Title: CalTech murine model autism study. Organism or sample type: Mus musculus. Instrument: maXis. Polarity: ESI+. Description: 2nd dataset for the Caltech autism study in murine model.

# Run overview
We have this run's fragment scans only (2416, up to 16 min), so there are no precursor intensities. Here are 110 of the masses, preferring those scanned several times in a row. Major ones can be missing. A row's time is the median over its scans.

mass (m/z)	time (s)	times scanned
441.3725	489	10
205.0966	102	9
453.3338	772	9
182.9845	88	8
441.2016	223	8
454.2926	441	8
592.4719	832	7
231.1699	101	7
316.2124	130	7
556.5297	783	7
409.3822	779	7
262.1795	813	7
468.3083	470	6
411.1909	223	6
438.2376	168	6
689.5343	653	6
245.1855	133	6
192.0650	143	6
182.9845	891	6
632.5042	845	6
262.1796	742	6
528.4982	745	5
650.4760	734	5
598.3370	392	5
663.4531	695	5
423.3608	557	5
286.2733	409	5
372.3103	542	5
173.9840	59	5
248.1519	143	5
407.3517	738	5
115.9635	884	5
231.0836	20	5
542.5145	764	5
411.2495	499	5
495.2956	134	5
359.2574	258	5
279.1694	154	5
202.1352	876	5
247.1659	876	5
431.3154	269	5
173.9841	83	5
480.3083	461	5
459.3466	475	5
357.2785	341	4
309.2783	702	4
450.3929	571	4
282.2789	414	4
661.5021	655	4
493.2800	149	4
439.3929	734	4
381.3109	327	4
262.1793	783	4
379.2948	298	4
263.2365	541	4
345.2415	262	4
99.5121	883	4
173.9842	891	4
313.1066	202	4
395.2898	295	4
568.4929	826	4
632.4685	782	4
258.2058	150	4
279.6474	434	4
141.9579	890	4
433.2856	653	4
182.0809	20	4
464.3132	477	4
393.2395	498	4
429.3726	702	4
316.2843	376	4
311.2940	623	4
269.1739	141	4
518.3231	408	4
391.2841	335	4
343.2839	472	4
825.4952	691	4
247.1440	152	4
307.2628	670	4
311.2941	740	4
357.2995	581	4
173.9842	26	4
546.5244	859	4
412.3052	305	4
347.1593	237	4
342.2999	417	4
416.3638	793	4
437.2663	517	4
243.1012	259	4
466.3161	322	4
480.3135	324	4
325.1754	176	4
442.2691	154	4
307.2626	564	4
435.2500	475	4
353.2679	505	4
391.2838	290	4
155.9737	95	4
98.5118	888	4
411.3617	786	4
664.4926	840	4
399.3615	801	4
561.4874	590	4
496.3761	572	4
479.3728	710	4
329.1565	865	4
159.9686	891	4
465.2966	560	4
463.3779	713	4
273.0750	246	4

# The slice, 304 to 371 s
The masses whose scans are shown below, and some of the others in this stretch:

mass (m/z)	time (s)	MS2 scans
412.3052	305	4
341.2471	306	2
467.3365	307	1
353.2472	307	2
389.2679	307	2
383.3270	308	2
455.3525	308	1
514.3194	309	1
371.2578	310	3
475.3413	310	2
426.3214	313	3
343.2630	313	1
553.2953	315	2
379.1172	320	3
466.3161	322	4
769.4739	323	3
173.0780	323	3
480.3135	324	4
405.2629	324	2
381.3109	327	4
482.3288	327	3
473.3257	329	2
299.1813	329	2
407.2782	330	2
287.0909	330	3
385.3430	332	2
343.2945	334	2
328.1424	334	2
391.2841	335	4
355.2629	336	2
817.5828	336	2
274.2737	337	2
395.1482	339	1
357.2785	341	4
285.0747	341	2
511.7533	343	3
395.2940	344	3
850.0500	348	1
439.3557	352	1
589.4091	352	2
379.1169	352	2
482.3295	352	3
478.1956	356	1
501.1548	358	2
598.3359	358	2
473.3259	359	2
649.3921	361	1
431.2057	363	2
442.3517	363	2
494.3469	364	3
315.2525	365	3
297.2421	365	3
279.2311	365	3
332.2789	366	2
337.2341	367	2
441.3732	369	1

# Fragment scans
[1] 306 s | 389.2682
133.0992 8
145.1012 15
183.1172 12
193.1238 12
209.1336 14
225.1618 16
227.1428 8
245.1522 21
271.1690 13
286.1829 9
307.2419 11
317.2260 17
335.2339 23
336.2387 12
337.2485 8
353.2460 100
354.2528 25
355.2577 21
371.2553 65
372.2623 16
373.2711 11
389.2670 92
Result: Composition C24H37O4+; not identified further. A better scan would help confirm this.

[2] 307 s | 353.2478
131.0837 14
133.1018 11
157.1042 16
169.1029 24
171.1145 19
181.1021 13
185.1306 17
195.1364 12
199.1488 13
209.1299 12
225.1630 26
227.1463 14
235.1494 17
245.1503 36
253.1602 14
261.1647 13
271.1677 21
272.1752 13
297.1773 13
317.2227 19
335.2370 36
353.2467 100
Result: Composition C24H33O2+; not identified further. A better scan would help confirm this.

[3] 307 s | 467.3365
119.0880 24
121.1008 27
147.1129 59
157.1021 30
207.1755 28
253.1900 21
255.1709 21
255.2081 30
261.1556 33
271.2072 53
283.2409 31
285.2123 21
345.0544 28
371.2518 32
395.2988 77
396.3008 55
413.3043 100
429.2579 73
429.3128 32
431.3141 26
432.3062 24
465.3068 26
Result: Best ion formula, uncertain: C27H47O6+. Much of the strong signal is not assigned to this ion.

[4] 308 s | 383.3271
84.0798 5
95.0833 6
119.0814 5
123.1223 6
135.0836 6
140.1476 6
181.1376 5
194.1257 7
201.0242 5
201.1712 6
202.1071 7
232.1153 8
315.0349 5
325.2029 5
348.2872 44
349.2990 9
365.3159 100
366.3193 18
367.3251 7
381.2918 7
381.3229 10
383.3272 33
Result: C22H43N2O3+; most likely C22H42N2O3 as [M+H]+. No structure assigned. A better scan would help confirm this. (p = 0.90).
Annotated peaks: 383.3272 C22H43N2O3+ precursor | 365.3159 C22H41N2O2+ | 119.0814 C4H11N2O2+ | 84.0798 C5H10N+

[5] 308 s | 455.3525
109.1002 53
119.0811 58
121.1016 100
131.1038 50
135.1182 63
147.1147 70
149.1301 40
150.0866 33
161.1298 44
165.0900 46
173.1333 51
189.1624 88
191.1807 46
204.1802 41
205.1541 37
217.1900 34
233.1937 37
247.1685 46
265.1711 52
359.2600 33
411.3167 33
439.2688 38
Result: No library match. No formula scored well. By mass alone: 119.0811 C4H11N2O2+.

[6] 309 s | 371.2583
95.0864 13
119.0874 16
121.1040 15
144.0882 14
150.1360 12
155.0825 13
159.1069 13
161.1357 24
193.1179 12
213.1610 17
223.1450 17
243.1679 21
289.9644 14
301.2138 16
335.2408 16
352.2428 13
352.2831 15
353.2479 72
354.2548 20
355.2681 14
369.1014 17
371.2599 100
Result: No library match. No formula scored well. Losses from the precursor: H2O to 353.2479.

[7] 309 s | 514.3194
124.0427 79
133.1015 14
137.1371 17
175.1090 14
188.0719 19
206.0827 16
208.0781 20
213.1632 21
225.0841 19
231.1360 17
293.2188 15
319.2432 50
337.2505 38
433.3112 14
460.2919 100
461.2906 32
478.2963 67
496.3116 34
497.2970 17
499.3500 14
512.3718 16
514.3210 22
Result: C27H48NO6S+; most likely C27H47NO6S as [M+H]+. No structure assigned.

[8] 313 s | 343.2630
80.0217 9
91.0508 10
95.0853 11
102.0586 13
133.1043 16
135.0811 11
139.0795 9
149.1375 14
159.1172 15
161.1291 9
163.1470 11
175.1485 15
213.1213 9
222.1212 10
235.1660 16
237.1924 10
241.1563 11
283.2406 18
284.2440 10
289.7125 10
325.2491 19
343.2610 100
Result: Best ion formula, uncertain: C23H35O2+.

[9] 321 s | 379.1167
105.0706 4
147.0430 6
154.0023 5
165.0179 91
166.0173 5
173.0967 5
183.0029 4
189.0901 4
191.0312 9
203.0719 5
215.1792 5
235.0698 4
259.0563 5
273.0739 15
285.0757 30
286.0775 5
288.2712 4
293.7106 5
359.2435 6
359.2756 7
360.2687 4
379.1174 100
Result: C22H19O6+; most likely C22H18O6 as [M+H]+. No structure assigned. (p = 0.82).
Annotated peaks: 379.1174 C22H19O6+ precursor | 285.0757 C16H13O5+ | 189.0901 C12H13O2+ | 165.0179 C8H5O4+ | 147.0430 C9H7O2+ | 105.0706 C8H9+

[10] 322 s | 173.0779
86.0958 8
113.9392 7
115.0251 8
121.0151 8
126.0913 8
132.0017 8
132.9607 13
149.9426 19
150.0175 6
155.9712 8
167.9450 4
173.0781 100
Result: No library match. No formula scored well.

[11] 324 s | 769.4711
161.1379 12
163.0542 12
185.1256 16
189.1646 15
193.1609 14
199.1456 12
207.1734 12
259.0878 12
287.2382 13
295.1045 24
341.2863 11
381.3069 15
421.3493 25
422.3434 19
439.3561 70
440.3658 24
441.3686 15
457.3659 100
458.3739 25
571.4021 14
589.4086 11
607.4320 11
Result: Composition C41H69O13+; not identified further.

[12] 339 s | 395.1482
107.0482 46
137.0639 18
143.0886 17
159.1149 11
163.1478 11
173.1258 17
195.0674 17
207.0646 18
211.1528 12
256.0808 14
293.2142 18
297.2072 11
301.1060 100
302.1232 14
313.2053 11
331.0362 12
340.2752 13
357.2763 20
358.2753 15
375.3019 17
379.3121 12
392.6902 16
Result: Best ion formula, uncertain: C23H23O6+. Much of the strong signal is not assigned to this ion.

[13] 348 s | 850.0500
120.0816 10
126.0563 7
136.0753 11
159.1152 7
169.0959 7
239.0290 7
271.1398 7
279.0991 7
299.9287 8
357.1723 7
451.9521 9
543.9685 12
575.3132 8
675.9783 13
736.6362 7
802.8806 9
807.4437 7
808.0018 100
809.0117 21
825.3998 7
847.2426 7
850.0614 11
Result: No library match. No formula scored well. Losses from the precursor: C3H6 to 808.0018. By mass alone: 136.0753 C8H10NO+.

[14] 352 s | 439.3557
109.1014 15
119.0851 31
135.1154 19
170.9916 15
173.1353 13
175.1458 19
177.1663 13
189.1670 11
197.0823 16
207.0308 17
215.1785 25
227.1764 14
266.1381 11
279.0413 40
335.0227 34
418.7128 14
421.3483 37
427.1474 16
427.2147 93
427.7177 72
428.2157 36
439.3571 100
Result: Best ion formula, uncertain: C30H47O2+. May be an in-source fragment. Much of the strong signal is not assigned to this ion.

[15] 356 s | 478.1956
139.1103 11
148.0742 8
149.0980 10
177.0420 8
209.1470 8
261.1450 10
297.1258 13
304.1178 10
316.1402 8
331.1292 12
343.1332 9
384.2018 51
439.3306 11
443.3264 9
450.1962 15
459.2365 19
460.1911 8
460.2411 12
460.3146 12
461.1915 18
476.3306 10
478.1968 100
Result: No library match. No formula scored well.

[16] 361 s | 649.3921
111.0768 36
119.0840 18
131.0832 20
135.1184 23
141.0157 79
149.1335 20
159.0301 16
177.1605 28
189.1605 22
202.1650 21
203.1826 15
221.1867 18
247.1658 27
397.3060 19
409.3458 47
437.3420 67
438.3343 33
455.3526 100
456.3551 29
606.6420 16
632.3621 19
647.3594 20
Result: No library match. Tentative formulas, best first: C35H54N4NaO6+ 0.08.

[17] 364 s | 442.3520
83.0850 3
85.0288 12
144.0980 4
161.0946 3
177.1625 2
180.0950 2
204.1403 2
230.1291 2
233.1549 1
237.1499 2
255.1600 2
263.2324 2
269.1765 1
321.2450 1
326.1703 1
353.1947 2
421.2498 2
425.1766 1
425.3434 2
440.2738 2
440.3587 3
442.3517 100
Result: Best ion formula, uncertain: C25H48NO5+.

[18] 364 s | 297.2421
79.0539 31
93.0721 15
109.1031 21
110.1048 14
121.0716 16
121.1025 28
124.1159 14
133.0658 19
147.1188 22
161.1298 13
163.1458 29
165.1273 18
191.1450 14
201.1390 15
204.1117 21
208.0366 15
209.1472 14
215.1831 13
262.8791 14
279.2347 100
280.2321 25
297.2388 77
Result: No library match. No formula scored well. By mass alone: 165.1273 C11H17O+, 79.0539 C6H7+.

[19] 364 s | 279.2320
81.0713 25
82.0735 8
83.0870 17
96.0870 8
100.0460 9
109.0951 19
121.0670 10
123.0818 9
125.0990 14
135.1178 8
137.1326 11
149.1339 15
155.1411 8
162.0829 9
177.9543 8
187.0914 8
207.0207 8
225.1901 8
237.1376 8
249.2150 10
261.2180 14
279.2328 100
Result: Composition C18H31O2+; not identified further. A better scan would help confirm this.

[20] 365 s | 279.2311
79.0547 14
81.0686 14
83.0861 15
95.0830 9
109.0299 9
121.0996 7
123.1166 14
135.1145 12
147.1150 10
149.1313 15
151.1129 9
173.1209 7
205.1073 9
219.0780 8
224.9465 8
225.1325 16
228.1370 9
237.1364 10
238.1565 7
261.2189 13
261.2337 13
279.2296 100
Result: Composition C18H31O2+; not identified further.

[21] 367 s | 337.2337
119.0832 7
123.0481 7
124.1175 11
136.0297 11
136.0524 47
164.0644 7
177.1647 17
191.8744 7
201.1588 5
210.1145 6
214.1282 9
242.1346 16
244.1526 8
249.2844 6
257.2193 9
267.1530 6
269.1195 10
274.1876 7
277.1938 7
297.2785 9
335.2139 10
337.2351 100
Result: Best ion formula, uncertain: C18H34NaO4+. Another ion of the same compound would help confirm this.

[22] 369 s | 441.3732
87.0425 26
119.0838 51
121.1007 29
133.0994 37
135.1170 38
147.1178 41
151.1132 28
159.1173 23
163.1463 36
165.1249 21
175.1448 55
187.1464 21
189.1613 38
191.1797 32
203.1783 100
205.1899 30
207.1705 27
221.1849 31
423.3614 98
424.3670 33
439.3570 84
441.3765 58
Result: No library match. Tentative formulas, best first: C30H49O2+ 0.70. Under C30H49O2+: fragments: 423.3614 C30H47O+, 203.1783 C15H23+, 191.1797 C14H23+, 159.1173 C12H15+, 135.1170 C10H15+, 121.1007 C9H13+. Losses from the precursor: H2O to 423.3614.

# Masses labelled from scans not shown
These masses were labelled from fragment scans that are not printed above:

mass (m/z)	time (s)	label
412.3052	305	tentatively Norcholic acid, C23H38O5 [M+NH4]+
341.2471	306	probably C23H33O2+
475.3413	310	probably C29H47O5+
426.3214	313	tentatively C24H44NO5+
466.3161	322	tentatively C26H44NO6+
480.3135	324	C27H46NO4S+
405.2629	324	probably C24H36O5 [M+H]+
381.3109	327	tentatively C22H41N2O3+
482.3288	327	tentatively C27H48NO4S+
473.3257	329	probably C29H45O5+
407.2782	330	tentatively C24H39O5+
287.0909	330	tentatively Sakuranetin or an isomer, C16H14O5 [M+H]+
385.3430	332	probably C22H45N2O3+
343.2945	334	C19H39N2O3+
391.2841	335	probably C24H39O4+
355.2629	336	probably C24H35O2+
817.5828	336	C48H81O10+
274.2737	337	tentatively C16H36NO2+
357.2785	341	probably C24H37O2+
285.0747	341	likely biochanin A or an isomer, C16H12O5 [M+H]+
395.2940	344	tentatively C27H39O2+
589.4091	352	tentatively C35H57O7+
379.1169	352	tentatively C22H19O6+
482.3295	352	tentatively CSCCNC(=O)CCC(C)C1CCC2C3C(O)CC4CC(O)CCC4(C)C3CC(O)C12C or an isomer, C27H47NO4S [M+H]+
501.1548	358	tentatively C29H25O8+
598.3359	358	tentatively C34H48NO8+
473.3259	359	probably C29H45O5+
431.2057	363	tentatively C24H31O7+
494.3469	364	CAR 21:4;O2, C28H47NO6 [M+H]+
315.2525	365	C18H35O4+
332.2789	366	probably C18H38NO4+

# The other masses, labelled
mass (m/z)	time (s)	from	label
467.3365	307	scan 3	tentatively C27H47O6+ (the spectrum may be mixed)
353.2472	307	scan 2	probably C24H33O2+
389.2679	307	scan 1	probably C24H37O4+
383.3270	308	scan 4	probably C22H42N2O3 [M+H]+
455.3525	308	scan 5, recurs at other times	unknown (perhaps background, or a peak's tail)
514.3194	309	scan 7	probably C27H47NO6S [M+H]+
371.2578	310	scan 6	unknown
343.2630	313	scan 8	tentatively C23H35O2+
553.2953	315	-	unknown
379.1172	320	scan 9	probably C22H18O6 [M+H]+
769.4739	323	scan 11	probably C41H69O13+
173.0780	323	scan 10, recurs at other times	unknown (perhaps background, or a peak's tail)
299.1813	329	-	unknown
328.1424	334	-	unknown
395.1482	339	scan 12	tentatively C23H23O6+ (the spectrum may be mixed)
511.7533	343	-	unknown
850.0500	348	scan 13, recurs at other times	unknown (perhaps background, or a peak's tail)
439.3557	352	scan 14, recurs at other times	tentatively C30H47O2+ (the spectrum may be mixed) (perhaps background, or a peak's tail)
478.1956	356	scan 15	unknown
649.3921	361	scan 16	unknown
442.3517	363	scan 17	tentatively C25H48NO5+
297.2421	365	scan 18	unknown
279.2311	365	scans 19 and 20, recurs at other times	probably C18H31O2+ (perhaps background, or a peak's tail)
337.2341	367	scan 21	tentatively C18H34NaO4+
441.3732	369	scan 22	unknown